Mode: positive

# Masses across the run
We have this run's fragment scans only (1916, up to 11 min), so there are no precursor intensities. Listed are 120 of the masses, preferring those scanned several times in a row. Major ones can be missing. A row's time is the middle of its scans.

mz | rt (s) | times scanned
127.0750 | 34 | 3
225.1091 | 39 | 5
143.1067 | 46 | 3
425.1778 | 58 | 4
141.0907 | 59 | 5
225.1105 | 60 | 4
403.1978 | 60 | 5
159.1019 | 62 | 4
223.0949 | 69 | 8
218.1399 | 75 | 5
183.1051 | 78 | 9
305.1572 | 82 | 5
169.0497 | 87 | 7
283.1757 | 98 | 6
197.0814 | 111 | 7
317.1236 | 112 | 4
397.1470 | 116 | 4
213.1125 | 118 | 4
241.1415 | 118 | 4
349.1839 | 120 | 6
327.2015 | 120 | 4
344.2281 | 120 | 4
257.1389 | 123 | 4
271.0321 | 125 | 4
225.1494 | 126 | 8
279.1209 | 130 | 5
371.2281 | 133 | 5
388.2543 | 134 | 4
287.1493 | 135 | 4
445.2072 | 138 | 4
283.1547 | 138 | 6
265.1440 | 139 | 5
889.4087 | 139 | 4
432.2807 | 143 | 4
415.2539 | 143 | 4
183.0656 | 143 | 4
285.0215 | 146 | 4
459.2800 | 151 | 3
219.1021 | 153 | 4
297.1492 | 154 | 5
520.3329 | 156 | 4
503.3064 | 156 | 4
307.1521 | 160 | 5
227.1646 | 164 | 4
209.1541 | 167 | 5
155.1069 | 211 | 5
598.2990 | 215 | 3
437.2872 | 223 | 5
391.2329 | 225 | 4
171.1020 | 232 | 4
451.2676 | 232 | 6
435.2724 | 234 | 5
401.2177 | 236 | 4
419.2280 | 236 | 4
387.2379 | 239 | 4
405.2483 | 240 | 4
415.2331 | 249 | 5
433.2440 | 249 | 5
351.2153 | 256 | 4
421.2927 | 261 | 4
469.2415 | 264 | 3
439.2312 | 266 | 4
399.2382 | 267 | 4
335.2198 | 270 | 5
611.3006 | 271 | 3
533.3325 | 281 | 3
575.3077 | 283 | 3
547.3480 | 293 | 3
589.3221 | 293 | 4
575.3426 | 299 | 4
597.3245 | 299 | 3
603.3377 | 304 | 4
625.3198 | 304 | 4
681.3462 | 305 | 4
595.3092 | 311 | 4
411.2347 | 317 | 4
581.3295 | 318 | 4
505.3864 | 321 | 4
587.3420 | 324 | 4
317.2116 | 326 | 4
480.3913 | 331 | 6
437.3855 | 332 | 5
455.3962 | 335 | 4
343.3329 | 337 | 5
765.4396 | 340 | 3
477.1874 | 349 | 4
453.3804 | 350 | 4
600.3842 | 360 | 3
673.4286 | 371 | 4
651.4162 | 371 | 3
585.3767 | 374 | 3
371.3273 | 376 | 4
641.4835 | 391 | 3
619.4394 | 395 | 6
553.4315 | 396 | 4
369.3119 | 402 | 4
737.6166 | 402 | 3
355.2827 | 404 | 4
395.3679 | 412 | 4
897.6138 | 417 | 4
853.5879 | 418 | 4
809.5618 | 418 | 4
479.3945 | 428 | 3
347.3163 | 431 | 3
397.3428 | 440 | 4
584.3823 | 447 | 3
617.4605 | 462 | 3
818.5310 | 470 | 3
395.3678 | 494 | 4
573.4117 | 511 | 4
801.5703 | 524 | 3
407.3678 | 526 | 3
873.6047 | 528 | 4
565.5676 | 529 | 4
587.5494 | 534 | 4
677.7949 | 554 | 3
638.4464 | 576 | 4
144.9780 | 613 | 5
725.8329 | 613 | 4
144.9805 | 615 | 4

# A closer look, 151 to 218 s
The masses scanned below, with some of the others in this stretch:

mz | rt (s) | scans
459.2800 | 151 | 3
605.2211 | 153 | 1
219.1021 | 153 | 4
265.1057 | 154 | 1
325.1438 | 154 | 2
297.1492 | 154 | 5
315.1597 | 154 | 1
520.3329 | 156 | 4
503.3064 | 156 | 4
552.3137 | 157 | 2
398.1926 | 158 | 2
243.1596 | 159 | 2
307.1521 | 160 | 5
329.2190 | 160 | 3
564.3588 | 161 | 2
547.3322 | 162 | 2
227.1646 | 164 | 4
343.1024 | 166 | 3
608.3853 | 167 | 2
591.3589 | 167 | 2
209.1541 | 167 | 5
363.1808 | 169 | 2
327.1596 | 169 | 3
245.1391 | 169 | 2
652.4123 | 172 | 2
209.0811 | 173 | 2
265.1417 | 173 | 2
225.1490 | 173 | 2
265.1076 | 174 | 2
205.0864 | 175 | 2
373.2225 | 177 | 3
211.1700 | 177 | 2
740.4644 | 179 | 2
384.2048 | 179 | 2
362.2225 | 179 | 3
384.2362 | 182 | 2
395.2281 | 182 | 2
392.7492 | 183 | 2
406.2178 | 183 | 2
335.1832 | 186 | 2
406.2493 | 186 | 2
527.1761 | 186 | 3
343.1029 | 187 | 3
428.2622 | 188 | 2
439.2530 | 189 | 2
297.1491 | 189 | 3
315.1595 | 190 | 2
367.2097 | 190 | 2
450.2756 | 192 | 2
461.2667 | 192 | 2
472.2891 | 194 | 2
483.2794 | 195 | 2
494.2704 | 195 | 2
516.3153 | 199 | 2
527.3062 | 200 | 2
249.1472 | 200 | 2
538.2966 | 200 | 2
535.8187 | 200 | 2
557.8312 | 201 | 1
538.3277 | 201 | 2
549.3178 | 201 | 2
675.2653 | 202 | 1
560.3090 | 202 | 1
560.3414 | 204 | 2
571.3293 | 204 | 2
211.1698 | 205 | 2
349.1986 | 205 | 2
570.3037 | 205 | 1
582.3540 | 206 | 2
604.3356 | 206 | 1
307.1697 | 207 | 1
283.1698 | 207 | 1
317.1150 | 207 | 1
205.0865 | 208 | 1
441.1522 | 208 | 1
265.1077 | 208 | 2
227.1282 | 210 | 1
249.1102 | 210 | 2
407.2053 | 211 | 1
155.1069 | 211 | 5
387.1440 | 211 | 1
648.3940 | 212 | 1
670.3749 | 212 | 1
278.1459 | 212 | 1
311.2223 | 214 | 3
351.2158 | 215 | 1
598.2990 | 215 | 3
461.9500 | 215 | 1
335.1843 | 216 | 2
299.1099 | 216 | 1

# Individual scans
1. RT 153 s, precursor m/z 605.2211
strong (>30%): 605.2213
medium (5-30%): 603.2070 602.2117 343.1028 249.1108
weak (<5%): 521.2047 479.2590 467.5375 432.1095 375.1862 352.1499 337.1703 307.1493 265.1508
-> Ion formula C28H38NaO13+; adduct and structure open. This scan alone may not settle the call.

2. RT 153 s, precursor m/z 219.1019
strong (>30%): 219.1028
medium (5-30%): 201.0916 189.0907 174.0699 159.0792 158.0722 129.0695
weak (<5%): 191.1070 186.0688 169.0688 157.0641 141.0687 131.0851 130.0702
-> Neutral losses: H2O to 201.0916, CO to 191.1070, CH2O to 189.0907. Low-mass fragments fit 131.0851 C10H11+, 129.0695 C10H9+.

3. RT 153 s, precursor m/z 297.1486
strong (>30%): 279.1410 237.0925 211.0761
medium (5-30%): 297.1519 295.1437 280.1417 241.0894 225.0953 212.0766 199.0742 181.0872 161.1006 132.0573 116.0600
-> Ion formula C19H21O3+; adduct and structure open. This scan alone may not settle the call.

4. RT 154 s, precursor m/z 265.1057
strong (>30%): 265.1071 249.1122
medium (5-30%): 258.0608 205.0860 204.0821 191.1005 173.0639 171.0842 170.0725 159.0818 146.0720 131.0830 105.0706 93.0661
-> Best ion formula, uncertain: C14H17O5+. This scan alone may not settle the call.

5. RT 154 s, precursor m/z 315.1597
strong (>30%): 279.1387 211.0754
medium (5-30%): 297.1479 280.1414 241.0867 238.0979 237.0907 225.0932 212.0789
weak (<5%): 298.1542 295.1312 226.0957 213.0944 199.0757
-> Tentatively Oc1ccc2cc1Oc1ccc(cc1)CCC(O)CC(O)CC2 or a related isomer (C19H22O4, [M+H]+).
Candidates for C19H22O4 [M+H]+, with the chance of each:
  Oc1ccc2cc1Oc1ccc(cc1)CCC(O)CC(O)CC2 (28%)
  Oc1ccc2cc1Oc1ccc(cc1)CCCCC(O)C(O)C2 (in silico) (4%)
  Oc1ccc2cc1Oc1ccc(cc1)C(O)CCCC(O)CC2 (4%)
  Oc1ccc2cc1Oc1ccc(cc1)C(O)CC(O)CCCC2 (3%)
  something else (61%)
Peaks:
  199.0757: C13H11O2+ (C6H12O2 lost)
  211.0754: C14H11O2+ (C5H12O2 lost)
  237.0907: C16H13O2+
  279.1387: C19H19O2+ (2 H2O lost)
  297.1479: C19H21O3+ (H2O lost)

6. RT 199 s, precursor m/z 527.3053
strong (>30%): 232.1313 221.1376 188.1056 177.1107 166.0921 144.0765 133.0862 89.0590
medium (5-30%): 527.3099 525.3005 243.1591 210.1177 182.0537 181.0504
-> Best ion formula, uncertain: C24H47O12+. This scan alone may not settle the call.

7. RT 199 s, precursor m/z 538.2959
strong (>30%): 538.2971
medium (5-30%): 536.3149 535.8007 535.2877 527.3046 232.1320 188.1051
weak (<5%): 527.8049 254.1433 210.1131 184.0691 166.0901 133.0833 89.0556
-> Best ion formula, uncertain: C26H45NNaO9+. Another ion of the same compound would help confirm this.

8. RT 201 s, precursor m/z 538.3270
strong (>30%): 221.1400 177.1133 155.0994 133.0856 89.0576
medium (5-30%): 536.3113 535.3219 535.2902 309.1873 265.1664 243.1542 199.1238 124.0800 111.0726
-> Low-mass fragments fit 133.0856 C6H13O3+. Commonly read as 133.0856 (polyethylene glycol unit), though other structures fit.

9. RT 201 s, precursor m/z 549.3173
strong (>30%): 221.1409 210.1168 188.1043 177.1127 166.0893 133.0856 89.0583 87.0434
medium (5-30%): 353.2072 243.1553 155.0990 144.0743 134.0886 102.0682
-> Low-mass fragments fit 133.0856 C6H13O3+, 87.0434 C4H7O2+. Commonly read as 133.0856 (polyethylene glycol unit), though other structures fit.

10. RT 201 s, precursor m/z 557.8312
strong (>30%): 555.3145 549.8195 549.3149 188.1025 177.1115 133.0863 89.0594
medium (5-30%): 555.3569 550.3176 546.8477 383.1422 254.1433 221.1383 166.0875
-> Low-mass fragments fit 133.0863 C6H13O3+, 89.0594 C4H9O2+. Commonly read as 133.0863 (polyethylene glycol unit), 89.0594 (polyethylene glycol unit), though other structures fit.

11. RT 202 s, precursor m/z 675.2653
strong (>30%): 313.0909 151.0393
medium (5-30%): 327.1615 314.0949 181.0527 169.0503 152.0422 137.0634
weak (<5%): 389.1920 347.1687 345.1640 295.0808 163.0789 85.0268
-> Best ion formula, uncertain: C34H43O14+. This scan alone may not settle the call.
Candidates for C34H42O14 [M+H]+, with the chance of each:
  COc1cc(CC(CO)C(CO)Cc2ccc(OC3OC(COC(=O)c4ccc(O)c(OC)c4)C(O)C(O)C3O)c(OC)c2)ccc1O (15%)
  something else (85%)
Peaks:
  151.0393: C8H7O3+
  295.0808: C14H15O7+
  313.0909: C14H17O8+

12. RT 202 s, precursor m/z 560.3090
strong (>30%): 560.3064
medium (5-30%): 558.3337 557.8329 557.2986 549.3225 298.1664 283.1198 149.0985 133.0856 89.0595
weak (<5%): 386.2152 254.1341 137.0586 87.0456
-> Low-mass fragments fit 133.0856 C6H13O3+, 89.0595 C4H9O2+. Commonly read as 133.0856 (polyethylene glycol unit), 89.0595 (polyethylene glycol unit), though other structures fit.

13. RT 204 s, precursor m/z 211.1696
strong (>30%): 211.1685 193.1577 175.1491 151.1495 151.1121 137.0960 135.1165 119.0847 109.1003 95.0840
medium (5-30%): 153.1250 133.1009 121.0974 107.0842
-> Likely formula C13H22O2 ([M+H]+, ion C13H23O2+).
Peaks:
  109.1003: C8H13+ (C5H10O2 lost)
  133.1009: C10H13+
  135.1165: C10H15+ (C3H8O2 lost)
  137.0960: C9H13O+ (C4H10O lost)
  151.1121: C10H15O+ (C3H8O lost)
  193.1577: C13H21O+ (H2O lost)
  211.1685: C13H23O2+ precursor

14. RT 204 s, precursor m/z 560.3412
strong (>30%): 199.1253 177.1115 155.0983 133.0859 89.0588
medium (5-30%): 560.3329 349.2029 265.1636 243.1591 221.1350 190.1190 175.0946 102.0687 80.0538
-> Best ion formula, uncertain: C28H50NO10+. This scan alone may not settle the call.
Peaks:
  89.0588: C4H9O2+
  133.0859: C6H13O3+
  177.1115: C8H17O4+
  243.1591: C13H23O4+
  265.1636: C12H25O6+

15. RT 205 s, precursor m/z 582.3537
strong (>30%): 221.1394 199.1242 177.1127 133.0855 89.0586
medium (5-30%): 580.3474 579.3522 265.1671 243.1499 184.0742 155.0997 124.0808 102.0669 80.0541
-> Low-mass fragments fit 133.0855 C6H13O3+. Commonly read as 133.0855 (polyethylene glycol unit), though other structures fit.

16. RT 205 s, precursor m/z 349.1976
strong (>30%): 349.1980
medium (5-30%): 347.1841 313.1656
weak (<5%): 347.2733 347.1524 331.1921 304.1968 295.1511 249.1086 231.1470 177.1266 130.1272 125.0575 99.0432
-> No confident match or formula.

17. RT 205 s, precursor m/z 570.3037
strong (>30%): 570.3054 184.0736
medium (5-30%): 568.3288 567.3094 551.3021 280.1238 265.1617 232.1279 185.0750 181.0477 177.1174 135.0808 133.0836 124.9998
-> Low-mass fragments fit 135.0808 C9H11O+.

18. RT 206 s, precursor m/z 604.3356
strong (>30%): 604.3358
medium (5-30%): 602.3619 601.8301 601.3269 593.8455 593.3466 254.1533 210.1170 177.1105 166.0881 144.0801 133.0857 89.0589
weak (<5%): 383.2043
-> Low-mass fragments fit 144.0801 C10H10N+, 133.0857 C6H13O3+, 89.0589 C4H9O2+. Commonly read as 133.0857 (polyethylene glycol unit), 89.0589 (polyethylene glycol unit), though other structures fit.

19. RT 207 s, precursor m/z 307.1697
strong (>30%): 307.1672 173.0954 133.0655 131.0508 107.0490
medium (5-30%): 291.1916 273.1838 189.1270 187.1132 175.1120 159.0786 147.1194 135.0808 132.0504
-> Ion formula C21H23O2+; adduct and structure open. May be an in-source fragment.

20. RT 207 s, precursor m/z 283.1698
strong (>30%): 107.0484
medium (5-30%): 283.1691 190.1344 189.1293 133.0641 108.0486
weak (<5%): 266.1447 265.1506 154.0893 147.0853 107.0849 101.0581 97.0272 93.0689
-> Best ion formula, uncertain: C19H23O2+. This scan alone may not settle the call.
Candidates, with the chance of each:
  4-[1-(4-hydroxyphenyl)-3-methylcyclohexyl]phenol, CC1CCCC(c2ccc(O)cc2)(c2ccc(O)cc2)C1 as [M+H]+ (4%)
  Centrolobol, Oc1ccc(CCCCC(O)CCc2ccc(O)cc2)cc1 as [M+H-H2O]+ (3%)
  4-[1-(4-hydroxyphenyl)-4-methylcyclohexyl]phenol, CC1CCC(c2ccc(O)cc2)(c2ccc(O)cc2)CC1 as [M+H]+ (3%)
  something else (90%)
Peaks:
  107.0484: C7H7O+ (C12H16O lost)
  133.0641: C9H9O+ (C10H14O lost)
  283.1691: C19H23O2+ precursor

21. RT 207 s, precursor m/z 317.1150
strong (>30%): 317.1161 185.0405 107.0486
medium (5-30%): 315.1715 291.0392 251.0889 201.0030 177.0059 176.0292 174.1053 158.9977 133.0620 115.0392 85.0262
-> Low-mass fragments fit 115.0392 C5H7O3+.

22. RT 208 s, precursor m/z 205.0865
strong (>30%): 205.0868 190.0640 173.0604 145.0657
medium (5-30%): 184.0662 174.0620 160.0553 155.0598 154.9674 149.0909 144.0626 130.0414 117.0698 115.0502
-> Ion formula C12H13O3+; adduct and structure open. This scan alone may not settle the call.

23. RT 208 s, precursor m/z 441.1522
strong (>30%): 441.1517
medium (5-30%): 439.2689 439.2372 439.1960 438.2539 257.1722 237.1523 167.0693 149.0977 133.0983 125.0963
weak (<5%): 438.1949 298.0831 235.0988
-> Best ion formula, uncertain: C22H26NaO8+. This scan alone may not settle the call.

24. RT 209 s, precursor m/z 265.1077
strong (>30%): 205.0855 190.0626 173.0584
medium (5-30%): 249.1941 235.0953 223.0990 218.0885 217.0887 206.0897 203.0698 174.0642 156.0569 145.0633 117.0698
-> Ion formula C14H17O5+; adduct and structure open. This scan alone may not settle the call.
Peaks:
  117.0698: C9H9+ (C5H8O5 lost)
  190.0626: C11H10O3+•
  203.0698: C12H11O3+ (C2H6O2 lost)
  205.0855: C12H13O3+ (C2H4O2 lost)
  235.0953: C13H15O4+ (CH2O lost)

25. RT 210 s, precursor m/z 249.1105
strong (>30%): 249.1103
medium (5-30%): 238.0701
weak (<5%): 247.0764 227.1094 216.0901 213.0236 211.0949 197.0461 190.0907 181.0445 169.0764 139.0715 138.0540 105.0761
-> Best ion formula, uncertain: C12H18NaO4+. This scan alone may not settle the call.

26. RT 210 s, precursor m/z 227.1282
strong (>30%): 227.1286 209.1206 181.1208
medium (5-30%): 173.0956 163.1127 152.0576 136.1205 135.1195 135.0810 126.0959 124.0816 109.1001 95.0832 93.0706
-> Best ion formula, uncertain: C12H19O4+. May be an in-source fragment.

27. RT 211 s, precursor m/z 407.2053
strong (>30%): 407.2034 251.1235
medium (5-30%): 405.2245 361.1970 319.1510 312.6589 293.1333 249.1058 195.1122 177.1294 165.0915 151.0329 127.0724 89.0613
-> Low-mass fragments fit 165.0915 C10H13O2+.

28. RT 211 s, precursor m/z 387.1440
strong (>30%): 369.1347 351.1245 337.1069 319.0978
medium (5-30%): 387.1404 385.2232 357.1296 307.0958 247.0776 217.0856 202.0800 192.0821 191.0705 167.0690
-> Best ion formula, uncertain: C21H23O7+.

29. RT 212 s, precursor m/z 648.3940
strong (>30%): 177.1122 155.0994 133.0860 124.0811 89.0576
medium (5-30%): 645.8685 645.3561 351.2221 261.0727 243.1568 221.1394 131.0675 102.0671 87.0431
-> Best ion formula, uncertain: C32H58NO12+. This scan alone may not settle the call.

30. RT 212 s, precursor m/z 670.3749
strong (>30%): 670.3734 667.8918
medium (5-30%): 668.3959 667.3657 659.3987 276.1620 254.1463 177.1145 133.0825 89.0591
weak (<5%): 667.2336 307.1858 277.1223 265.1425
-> Best ion formula, uncertain: C32H57NNaO12+. Another ion of the same compound would help confirm this.

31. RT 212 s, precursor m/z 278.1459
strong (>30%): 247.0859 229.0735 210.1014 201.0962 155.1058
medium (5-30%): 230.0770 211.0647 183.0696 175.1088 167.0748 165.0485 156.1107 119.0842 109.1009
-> Low-mass fragments fit 109.1009 C8H13+.

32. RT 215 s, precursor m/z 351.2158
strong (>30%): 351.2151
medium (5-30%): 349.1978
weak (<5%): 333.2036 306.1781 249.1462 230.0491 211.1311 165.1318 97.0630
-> Likely formula C18H32O5 ([M+Na]+, ion C18H32NaO5+).

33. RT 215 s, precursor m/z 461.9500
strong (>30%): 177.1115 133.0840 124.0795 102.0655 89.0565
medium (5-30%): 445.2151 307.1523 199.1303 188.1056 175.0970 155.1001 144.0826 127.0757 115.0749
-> Low-mass fragments fit 127.0757 C7H11O2+, 102.0655 C3H8N3O+.

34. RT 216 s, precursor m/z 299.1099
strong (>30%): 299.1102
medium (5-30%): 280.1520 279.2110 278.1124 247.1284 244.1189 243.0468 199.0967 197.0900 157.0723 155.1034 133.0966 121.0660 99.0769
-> Best ion formula, uncertain: C12H20NaO7+. This scan alone may not settle the call.

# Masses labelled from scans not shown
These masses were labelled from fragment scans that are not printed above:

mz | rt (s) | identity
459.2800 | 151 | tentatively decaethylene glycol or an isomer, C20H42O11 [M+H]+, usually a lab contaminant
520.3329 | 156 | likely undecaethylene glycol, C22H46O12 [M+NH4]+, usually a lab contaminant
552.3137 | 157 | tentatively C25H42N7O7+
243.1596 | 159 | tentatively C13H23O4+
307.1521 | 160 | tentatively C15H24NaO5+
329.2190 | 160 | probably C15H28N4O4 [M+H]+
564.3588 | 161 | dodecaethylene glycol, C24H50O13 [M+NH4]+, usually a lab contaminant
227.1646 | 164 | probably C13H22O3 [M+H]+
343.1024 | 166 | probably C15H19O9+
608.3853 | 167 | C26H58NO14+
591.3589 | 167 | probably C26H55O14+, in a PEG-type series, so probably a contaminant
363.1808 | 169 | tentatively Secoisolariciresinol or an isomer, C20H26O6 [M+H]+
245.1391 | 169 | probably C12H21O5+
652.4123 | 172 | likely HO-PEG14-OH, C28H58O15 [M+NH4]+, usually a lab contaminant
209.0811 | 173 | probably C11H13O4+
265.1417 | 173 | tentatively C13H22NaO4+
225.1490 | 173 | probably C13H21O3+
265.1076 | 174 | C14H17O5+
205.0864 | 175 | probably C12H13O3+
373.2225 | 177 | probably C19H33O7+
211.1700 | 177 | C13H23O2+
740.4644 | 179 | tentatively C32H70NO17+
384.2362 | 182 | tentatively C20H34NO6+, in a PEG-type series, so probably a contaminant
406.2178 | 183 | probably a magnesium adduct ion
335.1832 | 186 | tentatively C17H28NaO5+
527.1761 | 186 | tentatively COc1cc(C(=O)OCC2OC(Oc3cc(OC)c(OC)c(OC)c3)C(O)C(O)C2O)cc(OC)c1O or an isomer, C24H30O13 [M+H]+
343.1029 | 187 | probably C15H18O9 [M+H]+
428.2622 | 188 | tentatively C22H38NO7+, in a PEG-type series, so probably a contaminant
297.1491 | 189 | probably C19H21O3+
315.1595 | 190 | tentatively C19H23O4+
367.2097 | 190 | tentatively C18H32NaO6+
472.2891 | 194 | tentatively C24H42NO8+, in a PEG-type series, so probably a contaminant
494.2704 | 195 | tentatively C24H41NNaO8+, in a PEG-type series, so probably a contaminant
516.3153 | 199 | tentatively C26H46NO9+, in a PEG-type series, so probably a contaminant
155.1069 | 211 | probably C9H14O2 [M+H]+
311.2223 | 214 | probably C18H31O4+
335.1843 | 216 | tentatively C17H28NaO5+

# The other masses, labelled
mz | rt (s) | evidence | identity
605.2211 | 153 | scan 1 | probably C28H38NaO13+
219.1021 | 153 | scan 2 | no label
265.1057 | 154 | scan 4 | tentatively C14H17O5+
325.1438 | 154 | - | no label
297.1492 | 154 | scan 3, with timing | probably [M+H-H2O]+ of the molecule that gives 315.1597 (tentatively Oc1ccc2cc1Oc1ccc(cc1)CCC(O)CC(O)CC2 or an isomer)
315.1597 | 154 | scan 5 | tentatively Oc1ccc2cc1Oc1ccc(cc1)CCC(O)CC(O)CC2 or an isomer, C19H22O4 [M+H]+
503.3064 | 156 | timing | probably [M+H]+ of the molecule that gives 520.3329 (likely undecaethylene glycol), usually a lab contaminant
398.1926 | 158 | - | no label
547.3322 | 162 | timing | probably [M+H]+ of the molecule that gives 564.3588 (dodecaethylene glycol), usually a lab contaminant
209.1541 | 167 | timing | probably [M+H-H2O]+ of the molecule that gives 227.1646 (C13H22O3)
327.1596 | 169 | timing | probably [M+H-2H2O]+ of the molecule that gives 363.1808 (tentatively Secoisolariciresinol or an isomer)
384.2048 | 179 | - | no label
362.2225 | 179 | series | likely a PEG-type polymer or detergent, one of a series with steps of C2H4O
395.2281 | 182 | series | likely a PEG-type polymer or detergent, one of a series with steps of C2H4O
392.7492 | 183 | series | likely a PEG-type polymer or detergent, one of a series with steps of C2H4O
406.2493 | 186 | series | likely a PEG-type polymer or detergent, one of a series with steps of C2H4O
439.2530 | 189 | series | likely a PEG-type polymer or detergent, one of a series with steps of C2H4O
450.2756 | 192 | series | likely a PEG-type polymer or detergent, one of a series with steps of C2H4O
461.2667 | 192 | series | likely a PEG-type polymer or detergent, one of a series with steps of C2H4O
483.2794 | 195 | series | likely a PEG-type polymer or detergent, one of a series with steps of C2H4O
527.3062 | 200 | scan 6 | tentatively C24H47O12+, in a PEG-type series, so probably a contaminant
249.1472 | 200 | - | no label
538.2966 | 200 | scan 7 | tentatively C26H45NNaO9+, in a PEG-type series, so probably a contaminant
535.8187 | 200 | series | likely a PEG-type polymer or detergent, one of a series with steps of C2H4O
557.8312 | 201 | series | likely a PEG-type polymer or detergent, one of a series with steps of C2H4O
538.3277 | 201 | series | likely a PEG-type polymer or detergent, one of a series with steps of C2H4O
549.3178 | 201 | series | likely a PEG-type polymer or detergent, one of a series with steps of C2H4O
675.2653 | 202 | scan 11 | tentatively C34H43O14+
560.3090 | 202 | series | likely a PEG-type polymer or detergent, one of a series with steps of C2H4O
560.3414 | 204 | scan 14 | tentatively C28H50NO10+, in a PEG-type series, so probably a contaminant
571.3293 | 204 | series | likely a PEG-type polymer or detergent, one of a series with steps of C2H4O
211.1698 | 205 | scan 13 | probably C13H22O2 [M+H]+
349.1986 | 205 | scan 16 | no label
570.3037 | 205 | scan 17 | no label
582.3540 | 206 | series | likely a PEG-type polymer or detergent, one of a series with steps of C2H4O
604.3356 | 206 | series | likely a PEG-type polymer or detergent, one of a series with steps of C2H4O
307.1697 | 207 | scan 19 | probably C21H23O2+
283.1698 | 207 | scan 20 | tentatively C19H23O2+
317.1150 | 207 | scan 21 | no label
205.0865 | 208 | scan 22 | probably C12H13O3+
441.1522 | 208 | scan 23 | tentatively C22H26NaO8+
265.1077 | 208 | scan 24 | probably C14H17O5+
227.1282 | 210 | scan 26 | tentatively C12H19O4+
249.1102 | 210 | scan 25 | tentatively C12H18NaO4+
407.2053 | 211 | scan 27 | no label
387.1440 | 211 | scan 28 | tentatively C21H23O7+
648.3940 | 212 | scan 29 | tentatively C32H58NO12+
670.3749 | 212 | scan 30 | tentatively C32H57NNaO12+
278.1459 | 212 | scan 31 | no label
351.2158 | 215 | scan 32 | probably C18H32O5 [M+Na]+
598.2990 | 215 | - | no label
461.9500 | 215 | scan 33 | no label
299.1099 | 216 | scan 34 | tentatively C12H20NaO7+

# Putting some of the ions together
- At 154 s, 2 masses probably come from one molecule, tentatively Oc1ccc2cc1Oc1ccc(cc1)CCC(O)CC(O)CC2 or an isomer (C19H22O4): 315.1597 [M+H]+ and 297.1492 [M+H-H2O]+.
- At 156 s, 2 masses probably come from one molecule, likely undecaethylene glycol (C22H46O12), usually a lab contaminant: 520.3329 [M+NH4]+ and 503.3064 [M+H]+.
- At 161 s, 2 masses probably come from one molecule, dodecaethylene glycol (C24H50O13), usually a lab contaminant: 564.3588 [M+NH4]+ and 547.3322 [M+H]+.
- At 164 s, 2 masses probably come from one molecule, C13H22O3: 227.1646 [M+H]+ and 209.1541 [M+H-H2O]+.
- At 169 s, 2 masses probably come from one molecule, tentatively Secoisolariciresinol or an isomer (C20H26O6): 363.1808 [M+H]+ and 327.1596 [M+H-2H2O]+.